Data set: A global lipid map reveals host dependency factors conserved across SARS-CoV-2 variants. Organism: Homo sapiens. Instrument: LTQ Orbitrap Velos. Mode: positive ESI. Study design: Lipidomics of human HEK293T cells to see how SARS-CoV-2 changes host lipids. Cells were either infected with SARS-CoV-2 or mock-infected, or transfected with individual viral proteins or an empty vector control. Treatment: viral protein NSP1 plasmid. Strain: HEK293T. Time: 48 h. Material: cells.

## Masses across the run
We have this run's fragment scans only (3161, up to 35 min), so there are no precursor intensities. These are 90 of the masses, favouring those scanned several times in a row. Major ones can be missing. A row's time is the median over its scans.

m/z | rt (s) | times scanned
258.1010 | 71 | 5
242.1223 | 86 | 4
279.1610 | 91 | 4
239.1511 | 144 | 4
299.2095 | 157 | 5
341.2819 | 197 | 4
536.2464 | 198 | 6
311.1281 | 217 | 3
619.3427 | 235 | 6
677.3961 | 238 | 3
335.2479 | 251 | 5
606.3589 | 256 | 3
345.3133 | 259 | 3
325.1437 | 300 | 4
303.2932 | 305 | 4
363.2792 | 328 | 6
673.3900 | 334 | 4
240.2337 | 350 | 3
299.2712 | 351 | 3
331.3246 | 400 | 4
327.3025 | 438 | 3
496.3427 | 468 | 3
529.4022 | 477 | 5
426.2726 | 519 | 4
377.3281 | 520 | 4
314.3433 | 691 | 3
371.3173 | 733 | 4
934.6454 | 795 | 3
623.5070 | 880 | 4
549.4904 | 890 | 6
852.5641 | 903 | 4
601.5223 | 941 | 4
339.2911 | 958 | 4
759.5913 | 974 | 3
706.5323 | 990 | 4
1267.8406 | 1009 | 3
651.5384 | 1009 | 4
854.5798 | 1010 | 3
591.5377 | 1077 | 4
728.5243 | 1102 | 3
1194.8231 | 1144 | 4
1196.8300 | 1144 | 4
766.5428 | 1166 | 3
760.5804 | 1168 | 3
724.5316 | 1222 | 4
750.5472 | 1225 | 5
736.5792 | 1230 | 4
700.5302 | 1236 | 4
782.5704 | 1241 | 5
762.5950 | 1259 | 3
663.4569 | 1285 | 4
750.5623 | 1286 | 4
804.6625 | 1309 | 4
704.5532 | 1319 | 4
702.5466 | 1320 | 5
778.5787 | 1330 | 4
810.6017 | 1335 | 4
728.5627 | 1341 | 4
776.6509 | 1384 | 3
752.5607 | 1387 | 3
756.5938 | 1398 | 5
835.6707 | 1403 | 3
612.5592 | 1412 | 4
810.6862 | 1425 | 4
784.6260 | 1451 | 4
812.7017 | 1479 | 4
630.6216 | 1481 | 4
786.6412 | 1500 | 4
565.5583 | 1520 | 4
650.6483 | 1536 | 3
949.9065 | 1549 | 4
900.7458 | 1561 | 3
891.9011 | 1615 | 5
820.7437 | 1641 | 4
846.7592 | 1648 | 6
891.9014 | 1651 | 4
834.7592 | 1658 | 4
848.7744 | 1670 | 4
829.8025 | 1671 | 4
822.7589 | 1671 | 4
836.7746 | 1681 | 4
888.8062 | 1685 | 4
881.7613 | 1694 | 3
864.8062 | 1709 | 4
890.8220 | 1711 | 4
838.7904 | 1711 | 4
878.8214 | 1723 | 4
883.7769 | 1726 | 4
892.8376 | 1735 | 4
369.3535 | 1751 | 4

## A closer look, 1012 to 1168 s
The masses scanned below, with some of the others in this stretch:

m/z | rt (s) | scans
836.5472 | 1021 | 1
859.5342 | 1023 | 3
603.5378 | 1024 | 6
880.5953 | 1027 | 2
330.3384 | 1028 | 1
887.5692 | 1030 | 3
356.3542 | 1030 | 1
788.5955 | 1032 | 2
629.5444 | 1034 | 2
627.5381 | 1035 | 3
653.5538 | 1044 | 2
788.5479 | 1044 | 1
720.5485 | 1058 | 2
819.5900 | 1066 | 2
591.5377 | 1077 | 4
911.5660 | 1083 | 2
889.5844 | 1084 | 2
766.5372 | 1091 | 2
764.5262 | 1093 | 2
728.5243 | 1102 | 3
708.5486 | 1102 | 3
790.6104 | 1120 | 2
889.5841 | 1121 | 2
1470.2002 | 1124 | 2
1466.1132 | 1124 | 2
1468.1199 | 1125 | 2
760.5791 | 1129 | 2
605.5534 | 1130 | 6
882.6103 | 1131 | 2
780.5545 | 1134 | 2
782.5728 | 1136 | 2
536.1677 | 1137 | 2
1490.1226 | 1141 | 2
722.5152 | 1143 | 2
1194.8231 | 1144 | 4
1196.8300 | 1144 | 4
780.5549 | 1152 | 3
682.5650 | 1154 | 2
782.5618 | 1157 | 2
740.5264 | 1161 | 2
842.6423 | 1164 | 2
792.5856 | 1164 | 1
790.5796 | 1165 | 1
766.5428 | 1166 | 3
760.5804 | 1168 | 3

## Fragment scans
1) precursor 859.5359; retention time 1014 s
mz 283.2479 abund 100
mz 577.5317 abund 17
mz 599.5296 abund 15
Tentative composition C43H81NaO13P+. A better scan would help confirm this. Much of the strong signal is not assigned to this ion.

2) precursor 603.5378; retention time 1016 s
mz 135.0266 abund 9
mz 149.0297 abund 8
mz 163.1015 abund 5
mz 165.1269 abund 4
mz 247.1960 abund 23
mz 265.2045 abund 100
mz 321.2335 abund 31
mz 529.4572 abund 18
Ion formula C39H71O4+; adduct and structure open. A better scan would help confirm this. Much of the strong signal is not assigned to this ion.

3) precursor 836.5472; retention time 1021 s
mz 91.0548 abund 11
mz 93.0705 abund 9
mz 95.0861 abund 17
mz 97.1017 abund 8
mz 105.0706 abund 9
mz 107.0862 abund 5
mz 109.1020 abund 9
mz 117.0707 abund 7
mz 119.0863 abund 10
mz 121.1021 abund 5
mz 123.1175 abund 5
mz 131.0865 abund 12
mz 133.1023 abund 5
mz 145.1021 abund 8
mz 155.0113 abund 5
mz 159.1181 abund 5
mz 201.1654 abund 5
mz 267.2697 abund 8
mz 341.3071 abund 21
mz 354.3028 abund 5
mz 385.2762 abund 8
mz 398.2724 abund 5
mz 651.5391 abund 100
Lipid: PS 40:6 (C46H78NO10P, [M+H]+).
Annotated peaks: 91.0548 C7H7+ | 93.0705 C7H9+ | 95.0861 C7H11+ | 97.1017 C7H13+ | 105.0706 C8H9+ | 107.0862 C8H11+ | 109.1020 C8H13+ | 117.0707 C9H9+ | 119.0863 C9H11+ | 121.1021 C9H13+ | 123.1175 C9H15+ | 131.0865 C10H11+ | 133.1023 C10H13+ | 145.1021 C11H13+ | 155.0113 C3H8O5P+ | 159.1181 C12H15+ | 201.1654 C15H21+ | 267.2697 C18H35O+ | 341.3071 C21H41O3+ | 354.3028 C21H40NO3+ | 385.2762 C25H37O3+ | 398.2724 C25H36NO3+ | 651.5391 C43H71O4+ (C3H8NO6P lost)

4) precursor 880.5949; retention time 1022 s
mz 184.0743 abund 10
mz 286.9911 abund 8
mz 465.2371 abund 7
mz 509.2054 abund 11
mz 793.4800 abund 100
Tentative composition C45H87NO13P+. A better scan would help confirm this.

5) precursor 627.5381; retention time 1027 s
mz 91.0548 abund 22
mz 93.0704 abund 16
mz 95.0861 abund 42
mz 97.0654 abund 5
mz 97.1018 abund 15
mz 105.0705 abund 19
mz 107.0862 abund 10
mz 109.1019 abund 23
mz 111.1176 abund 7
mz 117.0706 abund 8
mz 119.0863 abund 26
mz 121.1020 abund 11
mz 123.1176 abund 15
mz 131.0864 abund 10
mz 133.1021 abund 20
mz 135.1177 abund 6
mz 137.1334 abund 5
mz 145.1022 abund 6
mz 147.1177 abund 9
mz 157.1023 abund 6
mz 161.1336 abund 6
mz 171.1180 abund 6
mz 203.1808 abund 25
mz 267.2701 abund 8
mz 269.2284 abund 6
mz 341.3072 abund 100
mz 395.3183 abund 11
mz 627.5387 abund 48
Tentative composition C41H71O4+.
Annotated peaks: 91.0548 C7H7+ | 93.0704 C7H9+ | 95.0861 C7H11+ | 97.0654 C6H9O+ | 97.1018 C7H13+ | 105.0705 C8H9+ | 107.0862 C8H11+ | 109.1019 C8H13+ | 111.1176 C8H15+ | 117.0706 C9H9+ | 119.0863 C9H11+ | 121.1020 C9H13+ | 123.1176 C9H15+ | 131.0864 C10H11+ | 133.1021 C10H13+ | 135.1177 C10H15+ | 137.1334 C10H17+ | 145.1022 C11H13+ | 147.1177 C11H15+ | 157.1023 C12H13+ | 161.1336 C12H17+ | 171.1180 C13H15+ | 203.1808 C15H23+ | 267.2701 C18H35O+ | 269.2284 C20H29+ | 341.3072 C21H41O3+ | 395.3183 C24H43O4+ | 627.5387 C41H71O4+ (precursor)

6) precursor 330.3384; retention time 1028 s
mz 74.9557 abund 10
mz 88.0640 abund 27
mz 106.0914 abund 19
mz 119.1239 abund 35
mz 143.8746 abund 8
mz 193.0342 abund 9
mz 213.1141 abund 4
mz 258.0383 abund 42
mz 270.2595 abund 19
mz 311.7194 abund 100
Tentative composition C20H44NO2+. Much of the strong signal is not assigned to this ion.

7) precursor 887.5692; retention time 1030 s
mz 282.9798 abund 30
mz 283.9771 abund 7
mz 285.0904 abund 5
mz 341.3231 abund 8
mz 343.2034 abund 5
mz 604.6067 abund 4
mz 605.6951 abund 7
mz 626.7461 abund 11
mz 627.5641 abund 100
Tentative composition C47H84O13P+. A better scan would help confirm this.

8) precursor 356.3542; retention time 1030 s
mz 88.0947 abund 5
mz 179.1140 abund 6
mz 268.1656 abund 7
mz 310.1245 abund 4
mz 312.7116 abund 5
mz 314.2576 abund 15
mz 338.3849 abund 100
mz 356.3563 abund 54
Tentative composition C22H46NO2+. Much of the strong signal is not assigned to this ion.

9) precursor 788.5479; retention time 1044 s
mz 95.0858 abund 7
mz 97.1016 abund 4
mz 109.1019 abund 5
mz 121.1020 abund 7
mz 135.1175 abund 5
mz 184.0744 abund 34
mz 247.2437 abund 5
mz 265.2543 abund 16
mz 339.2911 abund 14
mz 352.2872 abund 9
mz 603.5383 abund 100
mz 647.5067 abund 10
Lipid: PS 36:2 (C42H78NO10P, [M+H]+). Only the total of carbons and double bonds is known.
Annotated peaks: 95.0858 C7H11+ | 97.1016 C7H13+ | 109.1019 C8H13+ | 121.1020 C9H13+ | 135.1175 C10H15+ | 247.2437 C18H31+ | 265.2543 C18H33O+ | 339.2911 C21H39O3+ | 352.2872 C21H38NO3+ | 603.5383 C39H71O4+ (C3H8NO6P lost) | 647.5067 C36H72O7P+ (C6H7NO3 lost)

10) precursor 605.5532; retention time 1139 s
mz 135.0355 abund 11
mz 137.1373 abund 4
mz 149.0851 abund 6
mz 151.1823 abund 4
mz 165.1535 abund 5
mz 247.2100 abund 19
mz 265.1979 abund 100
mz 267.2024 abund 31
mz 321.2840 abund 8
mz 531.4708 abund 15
Tentative composition C39H73O4+. A better scan would help confirm this. Much of the strong signal is not assigned to this ion.

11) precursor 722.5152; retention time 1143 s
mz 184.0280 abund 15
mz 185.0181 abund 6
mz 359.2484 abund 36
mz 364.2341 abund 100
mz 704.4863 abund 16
Tentative composition C41H73NO7P+. A better scan would help confirm this.

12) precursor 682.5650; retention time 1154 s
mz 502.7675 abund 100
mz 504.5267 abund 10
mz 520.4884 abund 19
Reads as inorganic or metal-containing ion. A better scan would help confirm this.

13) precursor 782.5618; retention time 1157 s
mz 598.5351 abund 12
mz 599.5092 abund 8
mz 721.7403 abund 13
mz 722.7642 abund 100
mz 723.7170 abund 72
Tentative composition C42H80NNaO8P+. What was isolated is the M+2 isotope of that ion.

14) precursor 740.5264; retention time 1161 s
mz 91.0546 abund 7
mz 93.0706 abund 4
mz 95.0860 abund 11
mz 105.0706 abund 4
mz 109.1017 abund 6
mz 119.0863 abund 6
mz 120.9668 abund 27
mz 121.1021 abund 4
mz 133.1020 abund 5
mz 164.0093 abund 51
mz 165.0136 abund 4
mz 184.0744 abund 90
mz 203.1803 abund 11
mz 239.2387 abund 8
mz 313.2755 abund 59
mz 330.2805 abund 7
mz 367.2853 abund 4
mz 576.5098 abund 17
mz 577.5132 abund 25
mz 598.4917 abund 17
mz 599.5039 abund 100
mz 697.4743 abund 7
Ion formula C41H75NO8P+; adduct and structure open. Likely class: Glycerophospholipids.
Annotated peaks: 91.0546 C7H7+ | 93.0706 C7H9+ | 95.0860 C7H11+ | 105.0706 C8H9+ | 109.1017 C8H13+ | 119.0863 C9H11+ | 121.1021 C9H13+ | 133.1020 C10H13+ | 184.0744 C5H15NO4P+ | 203.1803 C15H23+ | 239.2387 C16H31O+ | 313.2755 C19H37O3+ | 330.2805 C22H36NO+ | 367.2853 C22H39O4+

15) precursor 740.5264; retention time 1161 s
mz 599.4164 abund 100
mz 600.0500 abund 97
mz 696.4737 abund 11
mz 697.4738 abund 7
Ion formula C41H75NO8P+; adduct and structure open. A better scan would help confirm this. Much of the strong signal is not assigned to this ion.

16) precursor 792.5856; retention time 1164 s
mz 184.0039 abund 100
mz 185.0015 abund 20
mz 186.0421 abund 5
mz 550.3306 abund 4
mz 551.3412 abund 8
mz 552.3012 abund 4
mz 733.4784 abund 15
A weak lead: PC O-38:7, C46H80NO7P, [M+H]+. What was isolated is the M+2 isotope of that ion.

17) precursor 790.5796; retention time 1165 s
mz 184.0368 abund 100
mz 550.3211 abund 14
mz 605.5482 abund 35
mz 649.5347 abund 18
Tentative composition C46H81NO7P+. A better scan would help confirm this.

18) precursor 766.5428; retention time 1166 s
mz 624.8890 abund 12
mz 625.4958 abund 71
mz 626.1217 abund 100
Ion formula C43H77NO8P+; adduct and structure open. A better scan would help confirm this. Much of the strong signal is not assigned to this ion.

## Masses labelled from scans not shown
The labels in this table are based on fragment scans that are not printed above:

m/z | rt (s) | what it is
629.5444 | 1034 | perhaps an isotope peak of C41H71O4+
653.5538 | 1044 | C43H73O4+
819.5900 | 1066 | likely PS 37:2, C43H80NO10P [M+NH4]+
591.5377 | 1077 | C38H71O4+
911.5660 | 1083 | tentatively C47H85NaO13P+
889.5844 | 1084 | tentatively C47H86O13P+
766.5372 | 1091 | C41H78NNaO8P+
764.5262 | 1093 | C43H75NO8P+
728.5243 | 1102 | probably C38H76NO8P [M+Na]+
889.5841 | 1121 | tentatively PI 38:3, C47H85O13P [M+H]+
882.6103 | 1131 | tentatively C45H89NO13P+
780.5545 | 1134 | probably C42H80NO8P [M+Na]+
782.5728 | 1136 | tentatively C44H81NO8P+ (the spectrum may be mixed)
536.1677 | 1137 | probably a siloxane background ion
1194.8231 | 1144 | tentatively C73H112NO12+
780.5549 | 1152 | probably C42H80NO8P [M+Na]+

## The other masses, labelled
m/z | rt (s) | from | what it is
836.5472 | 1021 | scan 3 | PS 40:6, C46H78NO10P [M+H]+
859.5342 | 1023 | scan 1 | tentatively C43H81NaO13P+ (the spectrum may be mixed)
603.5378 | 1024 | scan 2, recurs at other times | probably C39H71O4+ (the spectrum may be mixed) (perhaps background, or a peak's tail)
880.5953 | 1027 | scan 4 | tentatively C45H87NO13P+
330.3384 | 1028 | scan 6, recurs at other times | tentatively C20H44NO2+ (the spectrum may be mixed) (perhaps background, or a peak's tail)
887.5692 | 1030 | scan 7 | tentatively C47H84O13P+
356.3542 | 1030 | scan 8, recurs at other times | tentatively C22H46NO2+ (the spectrum may be mixed) (perhaps background, or a peak's tail)
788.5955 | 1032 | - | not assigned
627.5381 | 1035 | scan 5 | tentatively C41H71O4+
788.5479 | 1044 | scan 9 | PS 36:2, C42H78NO10P [M+H]+
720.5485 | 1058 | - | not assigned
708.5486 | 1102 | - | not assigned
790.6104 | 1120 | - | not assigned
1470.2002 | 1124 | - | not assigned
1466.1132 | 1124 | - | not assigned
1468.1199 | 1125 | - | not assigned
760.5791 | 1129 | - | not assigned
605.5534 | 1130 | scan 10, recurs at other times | tentatively C39H73O4+ (the spectrum may be mixed) (perhaps background, or a peak's tail)
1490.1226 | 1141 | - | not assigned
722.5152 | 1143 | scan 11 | tentatively C41H73NO7P+
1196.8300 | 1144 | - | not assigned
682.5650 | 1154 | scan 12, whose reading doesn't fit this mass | not assigned
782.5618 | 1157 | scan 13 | perhaps an isotope peak of C42H80NNaO8P+
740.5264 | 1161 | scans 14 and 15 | C41H75NO8P+
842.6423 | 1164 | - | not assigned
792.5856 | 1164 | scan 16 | perhaps an isotope peak of C46H81NO7P+
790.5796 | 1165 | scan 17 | tentatively C46H81NO7P+
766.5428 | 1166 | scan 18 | probably C43H77NO8P+ (the spectrum may be mixed)
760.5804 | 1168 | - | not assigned